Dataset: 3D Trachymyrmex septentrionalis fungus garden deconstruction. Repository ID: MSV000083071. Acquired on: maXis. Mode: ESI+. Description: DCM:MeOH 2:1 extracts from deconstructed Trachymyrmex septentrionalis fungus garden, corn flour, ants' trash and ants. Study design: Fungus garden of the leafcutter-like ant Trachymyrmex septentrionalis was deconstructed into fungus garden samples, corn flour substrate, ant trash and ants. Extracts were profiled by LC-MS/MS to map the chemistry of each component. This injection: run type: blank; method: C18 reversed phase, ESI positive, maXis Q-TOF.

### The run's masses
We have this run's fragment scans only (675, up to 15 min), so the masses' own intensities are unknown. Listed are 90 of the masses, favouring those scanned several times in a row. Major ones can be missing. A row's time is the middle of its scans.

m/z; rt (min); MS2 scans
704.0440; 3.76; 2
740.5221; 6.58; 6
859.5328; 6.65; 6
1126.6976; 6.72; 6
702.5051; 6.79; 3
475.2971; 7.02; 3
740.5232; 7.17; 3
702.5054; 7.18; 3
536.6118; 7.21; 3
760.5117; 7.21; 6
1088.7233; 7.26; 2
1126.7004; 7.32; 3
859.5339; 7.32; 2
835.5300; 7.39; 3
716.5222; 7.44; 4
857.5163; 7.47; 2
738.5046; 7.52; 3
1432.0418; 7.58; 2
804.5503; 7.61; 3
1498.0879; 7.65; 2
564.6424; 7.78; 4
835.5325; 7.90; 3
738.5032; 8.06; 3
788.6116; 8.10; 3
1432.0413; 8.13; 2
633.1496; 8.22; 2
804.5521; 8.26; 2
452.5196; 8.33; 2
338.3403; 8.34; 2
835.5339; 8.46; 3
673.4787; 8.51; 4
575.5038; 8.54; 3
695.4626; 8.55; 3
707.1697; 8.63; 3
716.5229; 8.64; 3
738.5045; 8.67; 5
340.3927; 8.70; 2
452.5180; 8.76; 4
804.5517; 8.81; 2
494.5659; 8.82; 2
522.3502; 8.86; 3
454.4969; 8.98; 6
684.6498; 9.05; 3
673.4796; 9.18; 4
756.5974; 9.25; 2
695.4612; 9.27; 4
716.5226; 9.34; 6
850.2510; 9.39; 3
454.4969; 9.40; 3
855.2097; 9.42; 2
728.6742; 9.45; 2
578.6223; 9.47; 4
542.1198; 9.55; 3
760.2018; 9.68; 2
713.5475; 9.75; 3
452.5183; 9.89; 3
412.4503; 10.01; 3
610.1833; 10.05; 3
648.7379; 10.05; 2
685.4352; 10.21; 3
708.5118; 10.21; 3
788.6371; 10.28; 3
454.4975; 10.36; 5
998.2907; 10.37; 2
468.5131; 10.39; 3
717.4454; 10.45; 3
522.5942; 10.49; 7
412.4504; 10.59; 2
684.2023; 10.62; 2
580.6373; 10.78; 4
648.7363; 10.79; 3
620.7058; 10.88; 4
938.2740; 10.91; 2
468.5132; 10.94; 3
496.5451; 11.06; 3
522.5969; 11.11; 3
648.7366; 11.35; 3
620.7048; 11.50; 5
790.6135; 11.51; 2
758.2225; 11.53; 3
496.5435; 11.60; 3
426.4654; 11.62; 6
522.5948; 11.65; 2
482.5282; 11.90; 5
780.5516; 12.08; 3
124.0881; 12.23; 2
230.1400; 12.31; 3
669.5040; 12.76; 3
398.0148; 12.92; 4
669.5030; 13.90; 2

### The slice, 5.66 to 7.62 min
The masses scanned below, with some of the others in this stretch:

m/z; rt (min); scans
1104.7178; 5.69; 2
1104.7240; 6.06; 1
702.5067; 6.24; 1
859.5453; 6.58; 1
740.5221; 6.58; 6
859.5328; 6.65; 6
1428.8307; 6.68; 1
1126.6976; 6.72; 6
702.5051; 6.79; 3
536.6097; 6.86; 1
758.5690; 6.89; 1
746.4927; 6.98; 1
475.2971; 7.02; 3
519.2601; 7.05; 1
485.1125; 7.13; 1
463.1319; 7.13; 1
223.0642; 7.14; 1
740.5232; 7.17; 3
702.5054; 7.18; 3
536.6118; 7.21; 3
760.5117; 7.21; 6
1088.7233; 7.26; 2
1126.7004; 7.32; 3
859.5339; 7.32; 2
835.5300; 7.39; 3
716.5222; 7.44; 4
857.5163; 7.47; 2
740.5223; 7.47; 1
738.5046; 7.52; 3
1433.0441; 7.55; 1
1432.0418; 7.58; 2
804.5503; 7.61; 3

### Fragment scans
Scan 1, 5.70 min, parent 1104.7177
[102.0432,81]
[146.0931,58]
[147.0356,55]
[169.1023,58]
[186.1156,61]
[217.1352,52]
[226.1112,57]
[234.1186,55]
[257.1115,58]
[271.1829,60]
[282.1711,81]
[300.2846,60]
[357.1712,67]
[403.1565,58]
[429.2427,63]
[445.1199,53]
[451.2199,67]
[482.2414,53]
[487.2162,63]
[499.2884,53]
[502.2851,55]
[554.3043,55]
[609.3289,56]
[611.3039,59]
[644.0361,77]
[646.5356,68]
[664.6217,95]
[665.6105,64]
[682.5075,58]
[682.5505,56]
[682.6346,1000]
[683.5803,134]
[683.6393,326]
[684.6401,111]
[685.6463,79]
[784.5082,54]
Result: Likely formula C54H106NO19P ([M+H]+, ion C54H107NO19P+). Confidence 0.75.
Candidates for C54H106NO19P [M+H]+, with the chance of each:
  MIPC-D (C24), CCCCCCCCCCCCCCCCCCCCCC(O)C(O)C(=O)NC(COP(=O)(O)OC1C(O)C(O)C(O)C(O)C1OC1OC(CO)C(O)C(O)C1O)C(O)C(O)CCCCCCCCCCCCCC, p=37%
  not listed, p=63%
Annotated peaks:
  169.1023 C13H13+
  282.1711 C15H24NO4+
  357.1712 C21H25O5+
  403.1565 C25H23O5+
  482.2414 C24H36NO9+
  609.3289 C25H54O14P+
  611.3039 C24H52O15P+
  665.6105 C42H81O5+
  682.5075 C35H73NO9P+
  682.5505 C36H76NO10+
  682.6346 C42H84NO5+
  784.5082 C38H74NO15+

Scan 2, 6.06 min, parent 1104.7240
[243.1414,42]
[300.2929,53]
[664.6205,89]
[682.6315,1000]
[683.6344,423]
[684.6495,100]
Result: Tentatively MIPC-D (C24), CCCCCCCCCCCCCCCCCCCCCC(O)C(O)C(=O)NC(COP(=O)(O)OC1C(O)C(O)C(O)C(O)C1OC1OC(CO)C(O)C(O)C1O)C(O)C(O)CCCCCCCCCCCCCC or a related isomer (C54H106NO19P, [M+H]+). Confidence 0.51.
Candidates for C54H106NO19P [M+H]+, with the chance of each:
  MIPC-D (C24), CCCCCCCCCCCCCCCCCCCCCC(O)C(O)C(=O)NC(COP(=O)(O)OC1C(O)C(O)C(O)C(O)C1OC1OC(CO)C(O)C(O)C1O)C(O)C(O)CCCCCCCCCCCCCC, p=16%
  not listed, p=84%
Annotated peaks:
  682.6315 C42H85NO3P+
  684.6495 C42H86NO5+

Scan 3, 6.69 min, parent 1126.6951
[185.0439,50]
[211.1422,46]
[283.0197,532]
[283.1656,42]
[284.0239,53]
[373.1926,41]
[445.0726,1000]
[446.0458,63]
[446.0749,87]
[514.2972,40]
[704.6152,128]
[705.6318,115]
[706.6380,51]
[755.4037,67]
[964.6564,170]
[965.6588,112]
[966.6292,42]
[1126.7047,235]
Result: Best ion formula, uncertain: C54H106NNaO19P+. Confidence 0.81.
Candidates for C54H106NO19P [M+Na]+, with the chance of each:
  MIPC-D (C24), CCCCCCCCCCCCCCCCCCCCCC(O)C(O)C(=O)NC(COP(=O)(O)OC1C(O)C(O)C(O)C(O)C1OC1OC(CO)C(O)C(O)C1O)C(O)C(O)CCCCCCCCCCCCCC, p=11%
  not listed, p=89%
Annotated peaks:
  283.0197 C6H13NaO9P+
  1126.7047 C54H106NNaO19P+ (precursor)

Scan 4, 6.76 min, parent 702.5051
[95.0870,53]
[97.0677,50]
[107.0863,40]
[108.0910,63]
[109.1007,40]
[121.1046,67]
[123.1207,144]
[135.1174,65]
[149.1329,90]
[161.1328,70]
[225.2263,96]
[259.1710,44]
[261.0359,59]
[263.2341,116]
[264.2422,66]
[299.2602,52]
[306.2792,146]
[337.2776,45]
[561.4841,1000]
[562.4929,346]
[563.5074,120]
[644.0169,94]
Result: Likely formula C38H72NO8P ([M+H]+, ion C38H73NO8P+). Confidence 0.98. Likely class: Glycerophospholipids.
Annotated peaks:
  107.0863 C8H11+
  109.1007 C8H13+
  135.1174 C10H15+
  149.1329 C11H17+
  161.1328 C12H17+
  259.1710 C17H23O2+
  299.2602 C18H35O3+
  306.2792 C20H36NO+
  563.5074 C36H67O4+ loss of C2H6NO4P

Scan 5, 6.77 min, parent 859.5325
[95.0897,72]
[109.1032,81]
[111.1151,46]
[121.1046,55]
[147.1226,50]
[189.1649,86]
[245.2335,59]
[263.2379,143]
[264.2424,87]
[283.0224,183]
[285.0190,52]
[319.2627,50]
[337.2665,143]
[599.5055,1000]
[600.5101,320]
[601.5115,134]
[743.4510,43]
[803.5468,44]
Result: Likely formula C45H79O13P ([M+H]+, ion C45H80O13P+). Confidence 0.75. Likely class: Glycerophospholipids.
Annotated peaks:
  189.1649 C14H21+
  263.2379 C18H31O+
  283.0224 C8H12O9P+
  319.2627 C21H35O2+
  599.5055 C39H67O4+
  743.4510 C39H68O11P+ loss of C6H12O2
  803.5468 C43H80O11P+ loss of C2O2

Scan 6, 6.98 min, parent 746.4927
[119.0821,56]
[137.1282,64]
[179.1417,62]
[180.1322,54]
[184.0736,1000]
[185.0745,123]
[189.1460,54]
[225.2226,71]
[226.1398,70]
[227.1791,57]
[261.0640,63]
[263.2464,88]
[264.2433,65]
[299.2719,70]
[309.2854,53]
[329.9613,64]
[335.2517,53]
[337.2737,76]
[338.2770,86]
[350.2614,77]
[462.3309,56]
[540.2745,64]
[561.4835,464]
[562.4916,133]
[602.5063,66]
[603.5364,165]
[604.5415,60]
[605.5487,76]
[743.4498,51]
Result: [M+H]+ of PS 33:2, C39H72NO10P. Confidence 0.90.
Annotated peaks:
  184.0736 C5H15NO4P+
  225.2226 C15H29O+
  227.1791 C17H23+
  337.2737 C21H37O3+

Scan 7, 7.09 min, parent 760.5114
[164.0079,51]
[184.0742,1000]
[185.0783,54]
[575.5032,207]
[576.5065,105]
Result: Likely formula C40H74NO10P ([M+H]+, ion C40H75NO10P+). Confidence 0.99. Likely class: Glycerophospholipids.
Annotated peaks:
  184.0742 C5H15NO4P+
  575.5032 C37H67O4+ loss of C3H8NO6P

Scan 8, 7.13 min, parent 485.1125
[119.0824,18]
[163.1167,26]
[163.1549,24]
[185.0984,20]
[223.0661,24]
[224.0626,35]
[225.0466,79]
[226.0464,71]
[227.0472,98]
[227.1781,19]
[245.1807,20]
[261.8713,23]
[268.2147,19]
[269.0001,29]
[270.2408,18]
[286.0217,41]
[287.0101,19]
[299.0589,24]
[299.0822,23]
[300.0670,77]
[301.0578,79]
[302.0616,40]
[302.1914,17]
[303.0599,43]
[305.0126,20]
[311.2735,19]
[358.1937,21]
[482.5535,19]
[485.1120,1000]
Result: The ion is C23H21F3N2NaO3S+. This ion alone may not settle the call. Confidence 0.90.
Annotated peaks:
  119.0824 C4H11N2O2+
  485.1120 C23H21F3N2NaO3S+ (precursor)

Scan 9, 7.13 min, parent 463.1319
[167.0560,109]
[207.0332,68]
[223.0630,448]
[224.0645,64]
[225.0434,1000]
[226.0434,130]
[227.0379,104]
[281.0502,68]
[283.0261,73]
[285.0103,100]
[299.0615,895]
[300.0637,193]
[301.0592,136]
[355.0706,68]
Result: Likely siloxane background ion. Confidence 0.92.

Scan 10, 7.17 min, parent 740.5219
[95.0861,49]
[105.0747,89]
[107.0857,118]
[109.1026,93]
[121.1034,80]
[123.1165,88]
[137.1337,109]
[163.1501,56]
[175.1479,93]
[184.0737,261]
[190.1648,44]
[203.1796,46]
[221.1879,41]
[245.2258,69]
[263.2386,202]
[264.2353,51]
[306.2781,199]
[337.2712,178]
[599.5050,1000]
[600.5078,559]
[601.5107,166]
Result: The ion is C41H75NO8P+. Confidence 1.00. Likely class: Glycerophospholipids.
Annotated peaks:
  95.0861 C7H11+
  107.0857 C8H11+
  109.1026 C8H13+
  123.1165 C9H15+
  137.1337 C10H17+
  175.1479 C13H19+
  184.0737 C5H15NO4P+
  203.1796 C15H23+
  245.2258 C18H29+
  263.2386 C18H31O+
  306.2781 C20H36NO+
  599.5050 C39H67O4+ loss of C2H8NO4P

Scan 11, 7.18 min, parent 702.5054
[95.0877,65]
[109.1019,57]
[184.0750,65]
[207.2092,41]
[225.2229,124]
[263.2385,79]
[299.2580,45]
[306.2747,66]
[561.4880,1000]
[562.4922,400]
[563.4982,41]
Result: The ion is C38H73NO8P+. Confidence 1.00. Likely class: Glycerophospholipids.
Annotated peaks:
  109.1019 C8H13+
  184.0750 C5H15NO4P+
  225.2229 C15H29O+
  263.2385 C18H31O+
  299.2580 C18H35O3+
  561.4880 C36H65O4+ loss of C2H8NO4P

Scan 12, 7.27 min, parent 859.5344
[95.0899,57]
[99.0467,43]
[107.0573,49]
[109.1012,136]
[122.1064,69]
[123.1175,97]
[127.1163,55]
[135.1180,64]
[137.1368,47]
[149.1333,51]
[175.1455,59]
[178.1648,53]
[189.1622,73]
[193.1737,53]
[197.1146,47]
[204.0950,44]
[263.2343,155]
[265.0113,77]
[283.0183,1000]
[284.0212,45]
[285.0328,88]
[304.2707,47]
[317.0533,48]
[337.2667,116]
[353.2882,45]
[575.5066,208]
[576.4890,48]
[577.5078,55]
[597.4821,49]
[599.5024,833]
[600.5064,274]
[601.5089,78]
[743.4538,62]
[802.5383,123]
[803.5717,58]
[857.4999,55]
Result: Tentatively the lipid PI 36:4 (C45H79O13P, [M+H]+). Confidence 0.58.
Annotated peaks:
  109.1012 C8H13+
  123.1175 C9H15+
  135.1180 C10H15+
  149.1333 C11H17+
  265.0113 C8H10O8P+
  283.0183 C15H8O4P+
  575.5066 C37H67O4+
  577.5078 C33H69O7+
  599.5024 C39H67O4+
  743.4538 C39H68O11P+ loss of C6H12O2
  802.5383 C43H79O11P+•

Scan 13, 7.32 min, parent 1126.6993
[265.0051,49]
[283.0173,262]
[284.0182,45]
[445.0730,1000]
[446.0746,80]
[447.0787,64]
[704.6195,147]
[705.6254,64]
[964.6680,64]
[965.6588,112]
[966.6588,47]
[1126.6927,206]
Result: Best ion formula, uncertain: C54H106NNaO19P+. Confidence 0.81.
Candidates for C54H106NO19P [M+Na]+, with the chance of each:
  MIPC-D (C24), CCCCCCCCCCCCCCCCCCCCCC(O)C(O)C(=O)NC(COP(=O)(O)OC1C(O)C(O)C(O)C(O)C1OC1OC(CO)C(O)C(O)C1O)C(O)C(O)CCCCCCCCCCCCCC, p=11%
  not listed, p=89%

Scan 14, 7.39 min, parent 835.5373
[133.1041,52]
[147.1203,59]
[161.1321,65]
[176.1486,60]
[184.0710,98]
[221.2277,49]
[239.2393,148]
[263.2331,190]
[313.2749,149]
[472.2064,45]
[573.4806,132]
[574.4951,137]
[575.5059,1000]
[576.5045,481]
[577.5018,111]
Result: Likely formula C43H79O13P ([M+H]+, ion C43H80O13P+). Confidence 0.83. Likely class: Glycerophospholipids. This scan alone may not settle the call.
Annotated peaks:
  161.1321 C12H17+
  221.2277 C16H29+
  239.2393 C16H31O+
  313.2749 C19H37O3+
  574.4951 C37H66O4+•
  575.5059 C37H67O4+

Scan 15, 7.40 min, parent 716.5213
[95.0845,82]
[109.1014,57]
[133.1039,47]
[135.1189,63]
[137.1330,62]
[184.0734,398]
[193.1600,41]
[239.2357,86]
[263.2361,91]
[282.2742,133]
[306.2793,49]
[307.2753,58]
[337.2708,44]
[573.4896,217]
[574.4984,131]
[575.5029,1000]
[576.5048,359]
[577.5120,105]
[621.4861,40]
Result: The ion is C39H75NO8P+. Confidence 0.99. Likely class: Glycerophospholipids.
Annotated peaks:
  109.1014 C8H13+
  137.1330 C10H17+
  184.0734 C5H15NO4P+
  193.1600 C13H21O+
  263.2361 C18H31O+
  306.2793 C20H36NO+
  573.4896 C37H65O4+
  574.4984 C33H69NO4P+ loss of C6H6O4
  575.5029 C37H67O4+ loss of C2H8NO4P
  621.4861 C34H70O7P+ loss of C5H5NO

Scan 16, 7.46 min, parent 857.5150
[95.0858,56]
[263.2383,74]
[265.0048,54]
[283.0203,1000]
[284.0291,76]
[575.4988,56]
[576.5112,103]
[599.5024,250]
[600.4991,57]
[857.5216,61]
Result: Appears at about the same time as scan 14, and together they fit one molecule, C43H79O13P, as [M+H]+ there and [M+Na]+ here. [M+Na]+ of PI 34:2, C43H79O13P. Confidence 0.92.
Annotated peaks:
  95.0858 C7H11+
  263.2383 C18H31O+
  283.0203 C6H13NaO9P+
  857.5216 C43H79NaO13P+ (precursor)

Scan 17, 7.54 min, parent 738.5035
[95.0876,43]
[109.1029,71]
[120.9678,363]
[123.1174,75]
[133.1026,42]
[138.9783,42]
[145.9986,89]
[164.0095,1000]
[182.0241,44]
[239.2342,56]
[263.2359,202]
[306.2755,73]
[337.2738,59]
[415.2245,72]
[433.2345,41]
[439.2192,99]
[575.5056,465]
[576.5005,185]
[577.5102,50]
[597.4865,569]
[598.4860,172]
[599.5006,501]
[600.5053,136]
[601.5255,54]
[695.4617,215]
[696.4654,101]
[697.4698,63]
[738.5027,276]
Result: Likely formula C39H74NO8P ([M+Na]+, ion C39H74NNaO8P+). Confidence 0.97. Likely class: Glycerophospholipids.
Annotated peaks:
  123.1174 C9H15+
  133.1026 C10H13+
  145.9986 C2H6NNaO3P+
  164.0095 C2H8NNaO4P+
  263.2359 C16H32NaO+
  597.4865 C37H66NaO4+ loss of C2H8NO4P
  599.5006 C37H68NaO4+ loss of C2H6NO4P
  695.4617 C37H69NaO8P+ loss of C2H5N
  738.5027 C39H74NNaO8P+ (precursor)

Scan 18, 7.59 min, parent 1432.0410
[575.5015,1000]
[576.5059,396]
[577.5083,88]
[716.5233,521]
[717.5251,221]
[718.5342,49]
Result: Elutes with scan 17, and together they fit one molecule, C39H74NO8P, as [M+Na]+ there and [2M+H]+ here. So this ion is probably C78H149N2O16P2+.

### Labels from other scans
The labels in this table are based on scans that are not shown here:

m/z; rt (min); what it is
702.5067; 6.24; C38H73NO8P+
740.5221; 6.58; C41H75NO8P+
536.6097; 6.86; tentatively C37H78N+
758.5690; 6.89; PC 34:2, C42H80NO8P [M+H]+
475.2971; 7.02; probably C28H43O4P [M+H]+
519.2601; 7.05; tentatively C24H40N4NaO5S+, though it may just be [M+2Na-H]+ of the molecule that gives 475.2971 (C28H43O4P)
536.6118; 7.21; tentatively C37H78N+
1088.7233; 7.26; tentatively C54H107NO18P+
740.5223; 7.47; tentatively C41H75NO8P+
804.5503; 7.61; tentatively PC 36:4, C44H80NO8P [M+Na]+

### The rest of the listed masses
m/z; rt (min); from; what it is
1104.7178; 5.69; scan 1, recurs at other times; probably C54H106NO19P [M+H]+ (perhaps background, or a peak's tail)
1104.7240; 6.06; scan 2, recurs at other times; tentatively MIPC-D (C24) or an isomer, C54H106NO19P [M+H]+ (perhaps background, or a peak's tail)
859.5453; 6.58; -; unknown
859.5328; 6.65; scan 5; probably C45H79O13P [M+H]+
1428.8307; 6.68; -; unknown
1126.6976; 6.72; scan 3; tentatively C54H106NNaO19P+
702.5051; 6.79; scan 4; probably C38H72NO8P [M+H]+
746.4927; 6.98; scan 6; PS 33:2, C39H72NO10P [M+H]+
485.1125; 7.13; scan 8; probably C23H21F3N2NaO3S+
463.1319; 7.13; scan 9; probably a siloxane background ion
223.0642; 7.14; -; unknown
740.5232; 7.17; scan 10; C41H75NO8P+
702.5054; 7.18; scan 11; C38H73NO8P+
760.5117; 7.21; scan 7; probably C40H74NO10P [M+H]+
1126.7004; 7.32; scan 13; tentatively C54H106NNaO19P+
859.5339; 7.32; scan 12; tentatively PI 36:4, C45H79O13P [M+H]+
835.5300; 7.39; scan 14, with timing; probably [M+H]+ of the molecule that gives 857.5163 (PI 34:2)
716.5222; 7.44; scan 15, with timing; probably [M+H]+ of the molecule that gives 738.5046 (C39H74NO8P)
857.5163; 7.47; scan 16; PI 34:2, C43H79O13P [M+Na]+
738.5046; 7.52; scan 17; probably C39H74NO8P [M+Na]+
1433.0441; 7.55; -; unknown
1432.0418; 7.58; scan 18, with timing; probably [2M+H]+ of the molecule that gives 738.5046 (C39H74NO8P)

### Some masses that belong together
- At 7.47 min, 2 masses probably come from one molecule, PI 34:2 (C43H79O13P): 857.5163 [M+Na]+ and 835.5300 [M+H]+.
- At 7.52 min, 3 masses probably come from one molecule, C39H74NO8P: 738.5046 [M+Na]+, 716.5222 [M+H]+ and 1432.0418 [2M+H]+.